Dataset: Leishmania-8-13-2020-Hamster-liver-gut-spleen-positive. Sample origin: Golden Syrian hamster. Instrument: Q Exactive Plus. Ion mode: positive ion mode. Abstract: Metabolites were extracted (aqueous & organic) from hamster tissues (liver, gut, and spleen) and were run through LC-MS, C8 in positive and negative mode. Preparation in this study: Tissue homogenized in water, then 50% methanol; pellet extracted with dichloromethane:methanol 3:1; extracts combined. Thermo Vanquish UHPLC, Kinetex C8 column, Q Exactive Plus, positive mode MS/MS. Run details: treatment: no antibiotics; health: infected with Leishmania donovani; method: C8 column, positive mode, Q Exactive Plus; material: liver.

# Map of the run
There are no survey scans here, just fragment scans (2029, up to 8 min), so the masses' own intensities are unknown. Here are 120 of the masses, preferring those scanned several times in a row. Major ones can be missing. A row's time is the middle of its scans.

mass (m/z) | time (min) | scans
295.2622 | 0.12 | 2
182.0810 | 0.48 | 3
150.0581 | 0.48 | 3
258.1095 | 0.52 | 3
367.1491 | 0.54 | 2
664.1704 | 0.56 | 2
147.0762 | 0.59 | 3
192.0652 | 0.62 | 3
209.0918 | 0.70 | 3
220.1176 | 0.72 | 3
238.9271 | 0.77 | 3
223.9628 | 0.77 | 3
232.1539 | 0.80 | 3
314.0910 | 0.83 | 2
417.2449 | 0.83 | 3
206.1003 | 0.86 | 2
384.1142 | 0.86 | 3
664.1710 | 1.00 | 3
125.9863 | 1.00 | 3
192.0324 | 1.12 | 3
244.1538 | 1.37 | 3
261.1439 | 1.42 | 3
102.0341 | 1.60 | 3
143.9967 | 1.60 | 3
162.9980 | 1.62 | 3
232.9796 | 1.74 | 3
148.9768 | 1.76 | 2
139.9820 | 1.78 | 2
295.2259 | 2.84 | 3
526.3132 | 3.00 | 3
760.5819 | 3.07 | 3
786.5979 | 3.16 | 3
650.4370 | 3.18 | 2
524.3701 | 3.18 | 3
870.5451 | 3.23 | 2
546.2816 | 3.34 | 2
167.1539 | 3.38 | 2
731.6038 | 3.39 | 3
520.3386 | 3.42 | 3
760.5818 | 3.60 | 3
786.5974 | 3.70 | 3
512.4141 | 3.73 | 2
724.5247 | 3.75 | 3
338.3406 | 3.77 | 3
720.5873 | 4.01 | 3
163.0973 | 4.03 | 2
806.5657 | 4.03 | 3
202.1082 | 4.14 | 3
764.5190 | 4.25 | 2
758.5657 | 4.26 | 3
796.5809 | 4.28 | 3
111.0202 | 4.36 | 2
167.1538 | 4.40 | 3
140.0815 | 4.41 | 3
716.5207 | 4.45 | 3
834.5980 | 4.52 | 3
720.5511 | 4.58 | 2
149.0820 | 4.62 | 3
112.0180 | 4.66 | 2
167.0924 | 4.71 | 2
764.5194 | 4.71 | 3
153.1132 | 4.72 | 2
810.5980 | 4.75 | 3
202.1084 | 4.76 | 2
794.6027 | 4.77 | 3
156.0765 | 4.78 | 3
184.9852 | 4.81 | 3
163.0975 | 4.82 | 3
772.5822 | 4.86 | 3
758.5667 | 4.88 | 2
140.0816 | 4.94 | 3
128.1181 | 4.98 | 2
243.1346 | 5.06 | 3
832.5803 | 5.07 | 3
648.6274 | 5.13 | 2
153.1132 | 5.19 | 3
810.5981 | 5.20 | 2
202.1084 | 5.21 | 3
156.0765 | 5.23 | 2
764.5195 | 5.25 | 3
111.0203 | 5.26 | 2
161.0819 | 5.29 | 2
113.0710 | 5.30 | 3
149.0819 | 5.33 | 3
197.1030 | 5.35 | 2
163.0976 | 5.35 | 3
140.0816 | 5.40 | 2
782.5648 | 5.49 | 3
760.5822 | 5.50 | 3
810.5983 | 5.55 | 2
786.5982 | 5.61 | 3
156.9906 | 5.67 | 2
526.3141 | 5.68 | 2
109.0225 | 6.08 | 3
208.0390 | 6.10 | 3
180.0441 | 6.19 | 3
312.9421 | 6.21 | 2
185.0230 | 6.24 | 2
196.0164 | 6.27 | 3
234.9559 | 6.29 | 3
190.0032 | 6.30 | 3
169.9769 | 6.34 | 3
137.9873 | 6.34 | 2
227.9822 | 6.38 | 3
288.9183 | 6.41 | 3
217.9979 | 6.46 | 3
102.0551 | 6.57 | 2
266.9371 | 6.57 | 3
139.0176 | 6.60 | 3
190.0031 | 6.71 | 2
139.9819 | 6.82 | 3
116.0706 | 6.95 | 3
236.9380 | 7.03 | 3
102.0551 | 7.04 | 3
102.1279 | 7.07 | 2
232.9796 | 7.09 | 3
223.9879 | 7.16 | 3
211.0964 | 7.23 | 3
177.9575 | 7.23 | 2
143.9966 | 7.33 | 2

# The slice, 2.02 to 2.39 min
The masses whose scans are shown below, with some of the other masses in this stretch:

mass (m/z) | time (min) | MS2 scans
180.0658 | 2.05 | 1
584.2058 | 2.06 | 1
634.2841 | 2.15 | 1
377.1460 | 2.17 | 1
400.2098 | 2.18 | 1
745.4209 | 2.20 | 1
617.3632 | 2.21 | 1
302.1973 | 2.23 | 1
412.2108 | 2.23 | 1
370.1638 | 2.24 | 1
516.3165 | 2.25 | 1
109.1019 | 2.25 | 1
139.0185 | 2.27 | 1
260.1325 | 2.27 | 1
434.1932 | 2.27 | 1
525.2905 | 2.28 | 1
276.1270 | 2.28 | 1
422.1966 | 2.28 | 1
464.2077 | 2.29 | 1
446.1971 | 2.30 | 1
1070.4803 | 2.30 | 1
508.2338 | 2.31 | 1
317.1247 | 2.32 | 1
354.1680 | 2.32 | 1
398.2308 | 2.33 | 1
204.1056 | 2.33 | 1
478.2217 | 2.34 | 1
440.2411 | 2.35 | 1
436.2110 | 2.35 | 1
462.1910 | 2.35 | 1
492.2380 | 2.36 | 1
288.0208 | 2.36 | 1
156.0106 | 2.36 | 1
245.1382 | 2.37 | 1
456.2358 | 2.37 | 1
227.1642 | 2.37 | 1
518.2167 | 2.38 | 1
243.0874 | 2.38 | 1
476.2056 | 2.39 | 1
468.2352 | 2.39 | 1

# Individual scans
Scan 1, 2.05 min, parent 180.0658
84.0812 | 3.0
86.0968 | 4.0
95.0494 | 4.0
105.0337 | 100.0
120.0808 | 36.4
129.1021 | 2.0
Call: [M+H]+ of C9H9NO3; best candidate, uncertain: Hippuric acid, O=C(O)CNC(=O)c1ccccc1. (p = 0.64). Class: Benzene and substituted derivatives.
Structure candidates for C9H9NO3 [M+H]+, most likely first:
  Hippuric acid, O=C(O)CNC(=O)c1ccccc1 64%
  not listed 36%
Fragment ions:
  95.0494 = C6H7O+ (loss of C3H3NO2)
  105.0337 = C7H5O+ (loss of C2H5NO2)

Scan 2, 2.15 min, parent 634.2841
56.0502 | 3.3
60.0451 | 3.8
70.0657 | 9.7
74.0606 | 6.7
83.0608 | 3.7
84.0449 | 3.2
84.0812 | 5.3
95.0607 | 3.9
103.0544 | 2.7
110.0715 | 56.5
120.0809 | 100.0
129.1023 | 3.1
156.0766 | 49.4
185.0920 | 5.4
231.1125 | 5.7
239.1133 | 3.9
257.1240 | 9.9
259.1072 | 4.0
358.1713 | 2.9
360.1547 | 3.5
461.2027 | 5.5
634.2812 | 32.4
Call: C28H40N7O10+; most likely C28H39N7O10 as [M+H]+. No structure assigned. (p = 0.88).
Structure candidates for C28H39N7O10 [M+H]+, most likely first:
  CC(=O)NC(CO)C(=O)NC(Cc1ccccc1)C(=O)NC(C(=O)NC(C(=O)NC(Cc1cnc[nH]1)C(=O)O)C(C)O)C(C)O (in silico) 17%
  not listed 83%
Fragment ions:
  70.0657 = C4H8N+
  74.0606 = C3H8NO+
  84.0812 = C5H10N+
  110.0715 = C5H8N3+
  120.0809 = C8H10N+
  156.0766 = C6H10N3O2+
  185.0920 = C8H13N2O3+
  231.1125 = C13H15N2O2+
  634.2812 = C28H40N7O10+ (precursor)

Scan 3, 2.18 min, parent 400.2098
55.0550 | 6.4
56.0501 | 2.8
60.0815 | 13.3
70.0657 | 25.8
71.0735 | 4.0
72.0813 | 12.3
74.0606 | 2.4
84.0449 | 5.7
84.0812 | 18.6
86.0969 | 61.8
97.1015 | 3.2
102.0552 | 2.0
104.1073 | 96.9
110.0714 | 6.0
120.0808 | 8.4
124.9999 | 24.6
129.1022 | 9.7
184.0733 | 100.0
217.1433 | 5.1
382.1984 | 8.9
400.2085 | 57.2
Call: A weak lead: LPC 8:0;O, C16H34NO8P, [M+H]+. (p = 0.60).
Fragment ions:
  55.0550 = C4H7+
  60.0815 = C3H10N+
  70.0657 = C4H8N+
  72.0813 = C4H10N+
  84.0449 = C4H6NO+
  84.0812 = C5H10N+
  86.0969 = C5H12N+
  104.1073 = C5H14NO+
  120.0808 = C8H10N+
  124.9999 = C2H6O4P+
  184.0733 = C5H15NO4P+
  217.1433 = C11H21O4+
  382.1984 = C16H33NO7P+ (loss of H2O)
  400.2085 = C16H35NO8P+ (precursor)

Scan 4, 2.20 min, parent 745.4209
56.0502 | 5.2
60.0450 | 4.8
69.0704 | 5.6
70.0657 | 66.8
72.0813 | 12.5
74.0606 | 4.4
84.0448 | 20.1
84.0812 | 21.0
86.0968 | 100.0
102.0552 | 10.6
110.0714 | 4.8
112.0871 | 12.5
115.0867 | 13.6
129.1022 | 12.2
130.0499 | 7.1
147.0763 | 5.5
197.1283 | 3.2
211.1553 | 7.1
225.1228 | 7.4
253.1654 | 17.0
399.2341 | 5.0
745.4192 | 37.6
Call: Ion formula probably C31H57N10O11+. (p = 0.57).
Fragment ions:
  56.0502 = C3H6N+
  60.0450 = C2H6NO+
  69.0704 = C5H9+
  70.0657 = C4H8N+
  72.0813 = C4H10N+
  74.0606 = C3H8NO+
  84.0448 = C4H6NO+
  84.0812 = C5H10N+
  86.0968 = C5H12N+
  102.0552 = C4H8NO2+
  110.0714 = C5H8N3+
  112.0871 = C5H10N3+
  115.0867 = C5H11N2O+
  129.1022 = C6H13N2O+
  130.0499 = C5H8NO3+
  147.0763 = C5H11N2O3+
  211.1553 = C10H19N4O+
  745.4192 = C31H57N10O11+ (precursor)

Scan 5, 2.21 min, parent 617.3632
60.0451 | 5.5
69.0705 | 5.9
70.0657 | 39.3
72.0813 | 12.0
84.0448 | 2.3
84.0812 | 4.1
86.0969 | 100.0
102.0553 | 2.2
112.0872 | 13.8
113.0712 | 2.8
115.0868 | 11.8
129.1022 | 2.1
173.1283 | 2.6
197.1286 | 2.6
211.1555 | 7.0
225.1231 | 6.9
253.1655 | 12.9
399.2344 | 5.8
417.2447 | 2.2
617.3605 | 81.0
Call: C26H49N8O9+; most likely C26H48N8O9 as [M+H]+. No structure assigned. (p = 0.77). Class: Carboxylic acids and derivatives.
Fragment ions:
  60.0451 = C2H6NO+
  69.0705 = C5H9+
  70.0657 = C4H8N+
  72.0813 = C4H10N+
  84.0812 = C5H10N+
  86.0969 = C5H12N+
  112.0872 = C5H10N3+
  115.0868 = C5H11N2O+
  211.1555 = C10H19N4O+
  225.1231 = C11H17N2O3+
  617.3605 = C26H49N8O9+ (precursor)

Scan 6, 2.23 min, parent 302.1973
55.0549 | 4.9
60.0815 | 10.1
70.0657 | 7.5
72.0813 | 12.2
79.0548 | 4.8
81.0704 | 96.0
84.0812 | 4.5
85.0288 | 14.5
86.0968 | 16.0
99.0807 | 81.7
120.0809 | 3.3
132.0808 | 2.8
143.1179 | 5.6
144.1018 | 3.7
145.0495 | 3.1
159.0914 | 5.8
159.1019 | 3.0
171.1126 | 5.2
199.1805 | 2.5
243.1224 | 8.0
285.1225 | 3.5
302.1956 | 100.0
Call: C15H28NO5+; most likely C15H27NO5 as [M+H]+. No structure assigned. (p = 0.76).
Structure candidates for C15H27NO5 [M+H]+, most likely first:
  CC1CCCC(CC(=O)OC(CC(=O)[O-])C[N+](C)(C)C)O1 (in silico) 12%
  not listed 88%
Fragment ions:
  55.0549 = C4H7+
  60.0815 = C3H10N+
  70.0657 = C4H8N+
  72.0813 = C4H10N+
  79.0548 = C6H7+
  81.0704 = C6H9+
  84.0812 = C5H10N+
  85.0288 = C4H5O2+
  86.0968 = C5H12N+
  99.0807 = C6H11O+
  243.1224 = C12H19O5+ (loss of C3H9N)
  302.1956 = C15H28NO5+ (precursor)

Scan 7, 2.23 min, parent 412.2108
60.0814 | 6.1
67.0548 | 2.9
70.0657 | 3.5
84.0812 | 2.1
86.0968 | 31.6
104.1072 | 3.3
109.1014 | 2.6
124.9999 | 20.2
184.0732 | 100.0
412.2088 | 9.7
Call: A weak lead: LPC 9:1;O, C17H34NO8P, [M+H]+. (p = 0.74).
Fragment ions:
  60.0814 = C3H10N+
  86.0968 = C5H12N+
  124.9999 = C2H6O4P+
  184.0732 = C5H15NO4P+
  412.2088 = C17H35NO8P+ (precursor)

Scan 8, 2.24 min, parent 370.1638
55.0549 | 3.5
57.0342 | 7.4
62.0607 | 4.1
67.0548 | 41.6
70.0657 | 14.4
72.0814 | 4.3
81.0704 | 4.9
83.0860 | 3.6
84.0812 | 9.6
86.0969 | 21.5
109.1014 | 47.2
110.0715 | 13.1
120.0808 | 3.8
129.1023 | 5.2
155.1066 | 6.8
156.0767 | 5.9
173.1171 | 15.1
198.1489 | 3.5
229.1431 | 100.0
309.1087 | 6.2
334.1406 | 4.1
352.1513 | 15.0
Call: A weak lead: LPE 9:1;O, C14H28NO8P, [M+H]+. (p = 0.93).
Fragment ions:
  57.0342 = C3H5O+
  62.0607 = C2H8NO+
  67.0548 = C5H7+
  70.0657 = C4H8N+
  72.0814 = C4H10N+
  81.0704 = C6H9+
  84.0812 = C5H10N+
  86.0969 = C5H12N+
  109.1014 = C8H13+
  155.1066 = C9H15O2+
  173.1171 = C9H17O3+
  229.1431 = C12H21O4+
  334.1406 = C14H25NO6P+ (loss of 2 H2O)
  352.1513 = C14H27NO7P+ (loss of H2O)

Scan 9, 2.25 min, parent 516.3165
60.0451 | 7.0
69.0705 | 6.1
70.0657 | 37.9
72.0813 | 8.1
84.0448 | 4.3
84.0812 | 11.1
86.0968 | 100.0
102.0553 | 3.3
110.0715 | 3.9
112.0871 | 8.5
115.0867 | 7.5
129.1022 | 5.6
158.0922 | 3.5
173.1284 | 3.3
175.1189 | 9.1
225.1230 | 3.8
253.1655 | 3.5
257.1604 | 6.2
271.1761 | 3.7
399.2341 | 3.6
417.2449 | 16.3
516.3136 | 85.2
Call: C22H42N7O7+; most likely C22H41N7O7 as [M+H]+. No structure assigned. (p = 0.84).
Fragment ions:
  60.0451 = C2H6NO+
  69.0705 = C5H9+
  70.0657 = C4H8N+
  72.0813 = C4H10N+
  84.0448 = C4H6NO+
  84.0812 = C5H10N+
  86.0968 = C5H12N+
  112.0871 = C5H10N3+
  115.0867 = C5H11N2O+
  129.1022 = C6H13N2O+
  175.1189 = C6H15N4O2+
  417.2449 = C17H33N6O6+ (loss of C5H9NO)
  516.3136 = C22H42N7O7+ (precursor)

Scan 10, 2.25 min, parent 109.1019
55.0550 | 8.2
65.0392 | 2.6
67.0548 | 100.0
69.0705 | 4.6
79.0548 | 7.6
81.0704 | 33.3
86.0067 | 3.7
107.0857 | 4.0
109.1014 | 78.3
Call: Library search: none. No confident formula. Neutral losses: C2H4 to 81.0704, C3H6 to 67.0548. Fragments with one fitting formula: 81.0704 C6H9+, 79.0548 C6H7+, 67.0548 C5H7+, 55.0550 C4H7+.

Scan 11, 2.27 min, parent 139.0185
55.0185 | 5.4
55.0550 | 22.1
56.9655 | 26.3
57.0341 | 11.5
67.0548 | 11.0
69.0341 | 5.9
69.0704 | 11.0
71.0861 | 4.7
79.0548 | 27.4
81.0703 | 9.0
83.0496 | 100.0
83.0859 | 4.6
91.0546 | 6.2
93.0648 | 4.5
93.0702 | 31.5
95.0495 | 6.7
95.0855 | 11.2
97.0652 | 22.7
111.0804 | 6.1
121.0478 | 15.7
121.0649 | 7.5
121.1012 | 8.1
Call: Probably not a sample metabolite as such: calcium adduct ion, CaC4H7N2O+. A better scan would help confirm this. (p = 0.75)

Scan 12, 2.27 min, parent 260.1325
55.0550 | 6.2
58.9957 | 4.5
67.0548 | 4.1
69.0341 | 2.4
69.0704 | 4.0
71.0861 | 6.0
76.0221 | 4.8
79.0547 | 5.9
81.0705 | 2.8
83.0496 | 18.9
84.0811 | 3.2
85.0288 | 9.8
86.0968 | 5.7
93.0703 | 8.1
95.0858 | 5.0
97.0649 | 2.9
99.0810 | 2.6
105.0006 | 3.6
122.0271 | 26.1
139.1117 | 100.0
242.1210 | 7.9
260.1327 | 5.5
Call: C12H22NO3S+; most likely C12H21NO3S as [M+H]+. No structure assigned. (p = 0.72).
Fragment ions:
  55.0550 = C4H7+
  58.9957 = C2H3S+
  67.0548 = C5H7+
  71.0861 = C5H11+
  76.0221 = C2H6NS+
  79.0547 = C6H7+
  83.0496 = C5H7O+
  85.0288 = C4H5O2+
  86.0968 = C5H12N+
  93.0703 = C7H9+
  95.0858 = C7H11+
  122.0271 = C3H8NO2S+
  139.1117 = C9H15O+
  242.1210 = C12H20NO2S+ (loss of H2O)
  260.1327 = C12H22NO3S+ (precursor)

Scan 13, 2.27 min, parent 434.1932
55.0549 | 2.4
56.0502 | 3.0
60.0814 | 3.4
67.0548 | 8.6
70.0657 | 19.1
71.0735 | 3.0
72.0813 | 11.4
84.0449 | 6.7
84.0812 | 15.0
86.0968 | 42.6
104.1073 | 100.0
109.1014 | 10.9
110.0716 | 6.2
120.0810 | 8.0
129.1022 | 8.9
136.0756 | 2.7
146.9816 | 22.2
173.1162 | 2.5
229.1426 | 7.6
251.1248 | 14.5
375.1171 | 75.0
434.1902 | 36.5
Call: Appears at about the same time as scan 7, and the two masses fit one molecule, C17H34NO8P, as [M+H]+ there and [M+Na]+ here. A weak lead: LPC 9:1;O, C17H34NO8P, [M+Na]+. (p = 0.51).
Fragment ions:
  67.0548 = C5H7+
  70.0657 = C4H8N+
  72.0813 = C4H10N+
  84.0449 = C4H6NO+
  84.0812 = C5H10N+
  86.0968 = C5H12N+
  104.1073 = C5H14NO+
  109.1014 = C8H13+
  120.0810 = C8H10N+
  146.9816 = C2H5NaO4P+
  229.1426 = C10H22NaO4+
  251.1248 = C12H20NaO4+
  375.1171 = C14H25NaO8P+ (loss of C3H9N)
  434.1902 = C17H34NNaO8P+ (precursor)

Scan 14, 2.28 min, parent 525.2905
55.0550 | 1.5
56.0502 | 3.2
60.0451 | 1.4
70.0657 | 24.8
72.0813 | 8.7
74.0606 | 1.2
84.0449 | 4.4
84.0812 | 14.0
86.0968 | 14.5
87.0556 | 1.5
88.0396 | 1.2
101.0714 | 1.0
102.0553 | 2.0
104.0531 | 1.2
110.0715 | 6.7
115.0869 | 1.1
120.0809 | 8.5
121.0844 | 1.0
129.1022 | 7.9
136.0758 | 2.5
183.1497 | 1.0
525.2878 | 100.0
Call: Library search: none. Tentative formulas, best first: C25H41N4O8+, score 0.13. Fragments with one fitting formula: 120.0809 C8H10N+, 110.0715 C5H8N3+, 102.0553 C4H8NO2+, 87.0556 C3H7N2O+, 86.0968 C5H12N+, 84.0812 C5H10N+, 84.0449 C4H6NO+, 72.0813 C4H10N+, 70.0657 C4H8N+, 60.0451 C2H6NO+, 56.0502 C3H6N+, 55.0550 C4H7+.

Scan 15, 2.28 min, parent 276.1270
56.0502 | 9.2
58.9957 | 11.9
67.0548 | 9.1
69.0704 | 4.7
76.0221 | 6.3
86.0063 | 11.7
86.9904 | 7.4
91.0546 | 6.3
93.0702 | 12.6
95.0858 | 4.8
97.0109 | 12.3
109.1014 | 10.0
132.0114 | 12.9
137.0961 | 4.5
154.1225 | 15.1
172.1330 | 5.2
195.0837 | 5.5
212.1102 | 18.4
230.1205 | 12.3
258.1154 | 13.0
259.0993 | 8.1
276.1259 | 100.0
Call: [M+H]+ of C12H21NO4S; best candidate, uncertain: 2-(7-carboxyheptyl)-1,3-thiazolidine-4-carboxylic acid, O=C(O)CCCCCCCC1NC(C(=O)O)CS1. (p = 0.68). Class: Carboxylic acids and derivatives.
Structure candidates for C12H21NO4S [M+H]+, most likely first:
  2-(7-carboxyheptyl)-1,3-thiazolidine-4-carboxylic acid, O=C(O)CCCCCCCC1NC(C(=O)O)CS1 68%
  not listed 32%
Fragment ions:
  56.0502 = C3H6N+
  58.9957 = C2H3S+
  67.0548 = C5H7+
  69.0704 = C5H9+
  76.0221 = C2H6NS+
  86.0063 = C3H4NS+
  86.9904 = C3H3OS+
  91.0546 = C7H7+
  93.0702 = C7H9+
  95.0858 = C7H11+
  97.0109 = C5H5S+
  109.1014 = C8H13+
  132.0114 = C4H6NO2S+
  137.0961 = C9H13O+
  154.1225 = C9H16NO+
  172.1330 = C9H18NO2+
  195.0837 = C11H15OS+
  212.1102 = C11H18NOS+ (loss of CH2O2 + H2O)
  230.1205 = C11H20NO2S+ (loss of CH2O2)
  258.1154 = C12H20NO3S+ (loss of H2O)
  259.0993 = C12H19O4S+ (loss of NH3)
  276.1259 = C12H22NO4S+ (precursor)

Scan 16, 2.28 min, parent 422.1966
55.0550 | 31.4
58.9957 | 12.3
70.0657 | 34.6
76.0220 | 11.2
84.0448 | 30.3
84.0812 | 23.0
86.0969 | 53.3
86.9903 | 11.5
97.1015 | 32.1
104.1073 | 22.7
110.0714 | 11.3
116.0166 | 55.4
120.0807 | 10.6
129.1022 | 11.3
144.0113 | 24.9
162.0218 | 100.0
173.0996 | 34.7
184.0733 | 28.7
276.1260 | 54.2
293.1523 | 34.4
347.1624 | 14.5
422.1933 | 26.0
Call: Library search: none. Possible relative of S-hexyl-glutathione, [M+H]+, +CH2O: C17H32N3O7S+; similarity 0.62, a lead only. No confident formula. Fragments with one fitting formula: 120.0807 C8H10N+, 110.0714 C5H8N3+, 104.1073 C5H14NO+, 97.1015 C7H13+, 86.0969 C5H12N+, 84.0812 C5H10N+, 84.0448 C4H6NO+, 70.0657 C4H8N+, 55.0550 C4H7+.

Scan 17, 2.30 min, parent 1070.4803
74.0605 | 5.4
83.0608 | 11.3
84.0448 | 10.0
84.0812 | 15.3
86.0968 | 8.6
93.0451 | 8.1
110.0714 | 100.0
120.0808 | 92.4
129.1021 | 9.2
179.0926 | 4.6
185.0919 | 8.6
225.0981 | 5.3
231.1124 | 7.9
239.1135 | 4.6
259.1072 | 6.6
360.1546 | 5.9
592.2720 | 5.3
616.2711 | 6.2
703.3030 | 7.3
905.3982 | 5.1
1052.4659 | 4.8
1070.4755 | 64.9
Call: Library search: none. No confident formula. Fragments with one fitting formula: 120.0808 C8H10N+, 110.0714 C5H8N3+, 93.0451 C5H5N2+, 86.0968 C5H12N+, 84.0812 C5H10N+, 84.0448 C4H6NO+, 83.0608 C4H7N2+, 74.0605 C3H8NO+.

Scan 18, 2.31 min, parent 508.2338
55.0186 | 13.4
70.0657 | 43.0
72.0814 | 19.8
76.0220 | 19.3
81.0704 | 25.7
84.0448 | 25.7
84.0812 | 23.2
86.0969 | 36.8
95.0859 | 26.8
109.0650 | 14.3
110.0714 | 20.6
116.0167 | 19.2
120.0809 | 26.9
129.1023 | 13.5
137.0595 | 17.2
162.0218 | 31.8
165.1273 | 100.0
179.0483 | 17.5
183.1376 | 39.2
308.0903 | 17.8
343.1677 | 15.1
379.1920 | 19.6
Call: Ion formula probably C21H38N3O9S+. This ion alone may not settle the call. (p = 0.54).
Fragment ions:
  55.0186 = C3H3O+
  70.0657 = C4H8N+
  72.0814 = C4H10N+
  76.0220 = C2H6NS+
  81.0704 = C6H9+
  84.0448 = C4H6NO+
  84.0812 = C5H10N+
  86.0969 = C5H12N+
  95.0859 = C7H11+
  109.0650 = C7H9O+
  110.0714 = C5H8N3+
  116.0167 = C4H6NOS+
  120.0809 = C8H10N+
  129.1023 = C6H13N2O+
  137.0595 = C8H9O2+
  162.0218 = C5H8NO3S+
  165.1273 = C11H17O+
  183.1376 = C11H19O2+
  308.0903 = C10H18N3O6S+
  343.1677 = C19H23N2O4+
  379.1920 = C16H31N2O6S+

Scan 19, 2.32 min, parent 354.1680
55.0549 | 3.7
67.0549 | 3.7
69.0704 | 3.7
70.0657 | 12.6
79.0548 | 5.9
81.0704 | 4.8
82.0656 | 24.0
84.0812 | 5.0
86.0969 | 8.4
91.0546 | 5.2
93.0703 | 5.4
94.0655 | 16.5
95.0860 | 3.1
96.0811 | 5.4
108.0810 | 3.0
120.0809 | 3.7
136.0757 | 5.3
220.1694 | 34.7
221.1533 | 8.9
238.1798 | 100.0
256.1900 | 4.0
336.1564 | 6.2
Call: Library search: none. No confident formula. Fragments with one fitting formula: 96.0811 C6H10N+, 94.0655 C6H8N+, 93.0703 C7H9+, 91.0546 C7H7+, 86.0969 C5H12N+, 82.0656 C5H8N+, 79.0548 C6H7+, 70.0657 C4H8N+.

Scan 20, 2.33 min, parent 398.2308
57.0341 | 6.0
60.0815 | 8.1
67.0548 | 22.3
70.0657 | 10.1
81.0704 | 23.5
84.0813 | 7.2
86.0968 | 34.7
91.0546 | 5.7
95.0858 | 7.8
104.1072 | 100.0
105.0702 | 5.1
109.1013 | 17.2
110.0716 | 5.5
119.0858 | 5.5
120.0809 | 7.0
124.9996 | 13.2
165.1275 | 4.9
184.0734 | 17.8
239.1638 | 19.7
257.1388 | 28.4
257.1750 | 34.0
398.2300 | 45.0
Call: A weak lead: LPC 9:0, C17H36NO7P, [M+H]+. A better scan would help confirm this. (p = 0.66).
Fragment ions:
  57.0341 = C3H5O+
  60.0815 = C3H10N+
  67.0548 = C5H7+
  70.0657 = C4H8N+
  81.0704 = C6H9+
  84.0813 = C5H10N+
  86.0968 = C5H12N+
  91.0546 = C7H7+
  95.0858 = C7H11+
  104.1072 = C5H14NO+
  105.0702 = C8H9+
  109.1013 = C8H13+
  119.0858 = C9H11+
  120.0809 = C8H10N+
  124.9996 = C2H6O4P+
  165.1275 = C11H17O+
  184.0734 = C5H15NO4P+
  239.1638 = C14H23O3+
  257.1750 = C14H25O4+
  398.2300 = C17H37NO7P+ (precursor)

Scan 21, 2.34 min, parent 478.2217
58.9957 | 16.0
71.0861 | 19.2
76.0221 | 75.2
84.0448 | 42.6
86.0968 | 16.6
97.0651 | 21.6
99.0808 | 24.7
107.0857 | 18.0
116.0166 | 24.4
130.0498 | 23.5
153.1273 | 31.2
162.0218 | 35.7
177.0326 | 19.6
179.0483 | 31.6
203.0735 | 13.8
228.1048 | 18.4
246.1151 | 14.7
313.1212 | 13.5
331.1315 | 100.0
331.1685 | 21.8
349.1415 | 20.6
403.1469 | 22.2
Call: C20H36N3O8S+; most likely C20H35N3O8S as [M+H]+. No structure assigned. (p = 0.70). Class: Carboxylic acids and derivatives.
Structure candidates for C20H35N3O8S [M+H]+, most likely first:
  CCCCCC(O)C(C=CCO)SCC(NC(=O)CCC(N)C(=O)O)C(=O)NCC(=O)O (in silico) 7%
  CCCCCCC(O)C(CC=O)SCC(NC(=O)CCC(N)C(=O)O)C(=O)NCC(=O)O 3%
  CCCCCC(O)C(O)C=CCSCC(NC(=O)CCC(N)C(=O)O)C(=O)NCC(=O)O (in silico) 3%
  not listed 87%
Fragment ions:
  58.9957 = C2H3S+
  71.0861 = C5H11+
  76.0221 = C2H6NS+
  84.0448 = C4H6NO+
  86.0968 = C5H12N+
  97.0651 = C6H9O+
  99.0808 = C6H11O+
  107.0857 = C8H11+
  116.0166 = C4H6NOS+
  130.0498 = C5H8NO3+
  153.1273 = C10H17O+
  162.0218 = C5H8NO3S+
  228.1048 = C11H18NO2S+
  246.1151 = C17H14N2+•
  313.1212 = C14H21N2O4S+
  331.1685 = C15H27N2O4S+
  349.1415 = C17H21N2O6+

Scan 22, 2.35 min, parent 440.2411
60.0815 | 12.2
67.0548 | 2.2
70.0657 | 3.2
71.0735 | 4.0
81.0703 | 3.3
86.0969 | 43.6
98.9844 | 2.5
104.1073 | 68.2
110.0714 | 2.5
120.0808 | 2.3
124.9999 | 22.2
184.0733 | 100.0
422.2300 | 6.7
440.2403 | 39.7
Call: A weak lead: PC 11:0, C19H38NO8P, [M+H]+. (p = 0.95).
Fragment ions:
  60.0815 = C3H10N+
  86.0969 = C5H12N+
  104.1073 = C5H14NO+
  124.9999 = C2H6O4P+
  184.0733 = C5H15NO4P+
  422.2300 = C19H37NO7P+ (loss of H2O)
  440.2403 = C19H39NO8P+ (precursor)

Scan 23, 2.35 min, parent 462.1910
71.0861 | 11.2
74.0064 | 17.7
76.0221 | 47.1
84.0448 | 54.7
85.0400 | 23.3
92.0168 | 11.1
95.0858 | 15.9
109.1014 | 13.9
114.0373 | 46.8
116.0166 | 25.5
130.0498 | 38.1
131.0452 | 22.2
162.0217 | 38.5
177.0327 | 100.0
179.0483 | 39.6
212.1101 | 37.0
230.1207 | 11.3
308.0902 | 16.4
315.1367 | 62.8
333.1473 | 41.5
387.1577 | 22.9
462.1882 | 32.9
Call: Ion formula probably C19H32N3O8S+. (p = 0.84). Class: Carboxylic acids and derivatives.
Fragment ions:
  71.0861 = C5H11+
  74.0064 = C2H4NS+
  76.0221 = C2H6NS+
  84.0448 = C4H6NO+
  85.0400 = C3H5N2O+
  92.0168 = C2H6NOS+
  95.0858 = C7H11+
  109.1014 = C8H13+
  114.0373 = C5H8NS+
  116.0166 = C4H6NOS+
  130.0498 = C5H8NO3+
  131.0452 = C4H7N2O3+
  212.1101 = C11H18NOS+
  230.1207 = C11H20NO2S+
  315.1367 = C14H23N2O4S+
  333.1473 = C14H25N2O5S+
  387.1577 = C17H27N2O6S+ (loss of C2H5NO2)
  462.1882 = C19H32N3O8S+ (precursor)

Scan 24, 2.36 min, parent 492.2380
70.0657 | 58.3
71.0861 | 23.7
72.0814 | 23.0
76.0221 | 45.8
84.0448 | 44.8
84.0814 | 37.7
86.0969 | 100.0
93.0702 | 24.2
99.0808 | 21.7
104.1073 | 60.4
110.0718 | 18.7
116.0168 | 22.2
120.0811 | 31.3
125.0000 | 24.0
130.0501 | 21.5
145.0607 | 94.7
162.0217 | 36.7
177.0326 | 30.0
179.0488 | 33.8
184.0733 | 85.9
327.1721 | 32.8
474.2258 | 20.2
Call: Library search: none. No confident formula. Fragments with one fitting formula: 145.0607 C5H9N2O3+, 130.0501 C5H8NO3+, 120.0811 C8H10N+, 104.1073 C5H14NO+, 99.0808 C6H11O+, 93.0702 C7H9+, 86.0969 C5H12N+, 84.0814 C5H10N+, 84.0448 C4H6NO+, 72.0814 C4H10N+, 71.0861 C5H11+, 70.0657 C4H8N+.

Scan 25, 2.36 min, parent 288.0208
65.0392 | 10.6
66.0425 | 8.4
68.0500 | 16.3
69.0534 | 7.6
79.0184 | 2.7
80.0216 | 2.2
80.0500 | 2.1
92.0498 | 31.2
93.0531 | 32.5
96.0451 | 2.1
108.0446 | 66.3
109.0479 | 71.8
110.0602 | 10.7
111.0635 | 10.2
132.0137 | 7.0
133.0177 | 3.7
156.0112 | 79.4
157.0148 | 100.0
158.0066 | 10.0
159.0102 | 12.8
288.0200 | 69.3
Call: Ion formula probably C10H11ClN3O3S+. A better scan would help confirm this. (p = 0.82).
Fragment ions:
  65.0392 = C5H5+
  68.0500 = C4H6N+
  92.0498 = C6H6N+
  108.0446 = C6H6NO+
  110.0602 = C6H8NO+
  156.0112 = C6H6NO2S+
  159.0102 = C4H5N3O2S+•
  288.0200 = C10H11ClN3O3S+ (precursor)

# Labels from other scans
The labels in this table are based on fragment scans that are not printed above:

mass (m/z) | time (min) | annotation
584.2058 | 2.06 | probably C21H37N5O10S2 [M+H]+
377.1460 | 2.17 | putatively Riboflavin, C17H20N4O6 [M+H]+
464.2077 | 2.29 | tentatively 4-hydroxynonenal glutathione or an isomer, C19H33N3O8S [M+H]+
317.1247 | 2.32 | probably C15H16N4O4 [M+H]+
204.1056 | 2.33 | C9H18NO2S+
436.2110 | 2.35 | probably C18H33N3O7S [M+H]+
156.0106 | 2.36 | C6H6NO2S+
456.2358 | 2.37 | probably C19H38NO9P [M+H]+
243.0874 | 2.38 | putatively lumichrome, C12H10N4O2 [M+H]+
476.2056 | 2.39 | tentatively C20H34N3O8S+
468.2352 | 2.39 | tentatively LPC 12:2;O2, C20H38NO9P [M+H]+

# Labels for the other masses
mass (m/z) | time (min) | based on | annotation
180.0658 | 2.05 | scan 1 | tentatively Hippuric acid, C9H9NO3 [M+H]+
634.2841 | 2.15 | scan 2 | probably C28H39N7O10 [M+H]+
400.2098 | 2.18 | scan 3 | tentatively LPC 8:0;O, C16H34NO8P [M+H]+
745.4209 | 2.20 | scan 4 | tentatively C31H57N10O11+
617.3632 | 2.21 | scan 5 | probably C26H48N8O9 [M+H]+
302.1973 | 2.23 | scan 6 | probably C15H27NO5 [M+H]+
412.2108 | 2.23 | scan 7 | tentatively LPC 9:1;O, C17H34NO8P [M+H]+
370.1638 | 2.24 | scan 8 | tentatively LPE 9:1;O, C14H28NO8P [M+H]+
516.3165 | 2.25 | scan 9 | probably C22H41N7O7 [M+H]+
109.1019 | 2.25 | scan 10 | no label
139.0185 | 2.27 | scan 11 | probably a calcium adduct ion
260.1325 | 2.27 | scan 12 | probably C12H21NO3S [M+H]+
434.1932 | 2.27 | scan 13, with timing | probably [M+Na]+ of the molecule that gives 412.2108 (tentatively LPC 9:1;O)
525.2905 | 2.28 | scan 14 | no label
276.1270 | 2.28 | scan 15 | tentatively 2-(7-carboxyheptyl)-1,3-thiazolidine-4-carboxylic acid, C12H21NO4S [M+H]+
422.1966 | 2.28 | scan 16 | no label
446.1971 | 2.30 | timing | probably [M+H-H2O]+ of the molecule that gives 464.2077 (tentatively 4-hydroxynonenal glutathione or an isomer)
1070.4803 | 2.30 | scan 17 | no label
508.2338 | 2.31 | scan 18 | tentatively C21H38N3O9S+
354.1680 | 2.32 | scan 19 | no label
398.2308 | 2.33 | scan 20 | tentatively LPC 9:0, C17H36NO7P [M+H]+, often an added standard
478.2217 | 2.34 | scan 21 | probably C20H35N3O8S [M+H]+
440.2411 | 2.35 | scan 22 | tentatively PC 11:0, C19H38NO8P [M+H]+
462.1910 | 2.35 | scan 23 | tentatively C19H32N3O8S+
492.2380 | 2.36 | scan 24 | no label
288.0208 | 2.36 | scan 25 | tentatively C10H11ClN3O3S+
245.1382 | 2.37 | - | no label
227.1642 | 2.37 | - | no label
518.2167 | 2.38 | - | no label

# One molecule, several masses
- At 2.23 min, 2 masses probably come from one molecule, tentatively LPC 9:1;O (C17H34NO8P): 412.2108 [M+H]+ and 434.1932 [M+Na]+.
- At 2.29 min, 2 masses probably come from one molecule, tentatively 4-hydroxynonenal glutathione or an isomer (C19H33N3O8S): 464.2077 [M+H]+ and 446.1971 [M+H-H2O]+.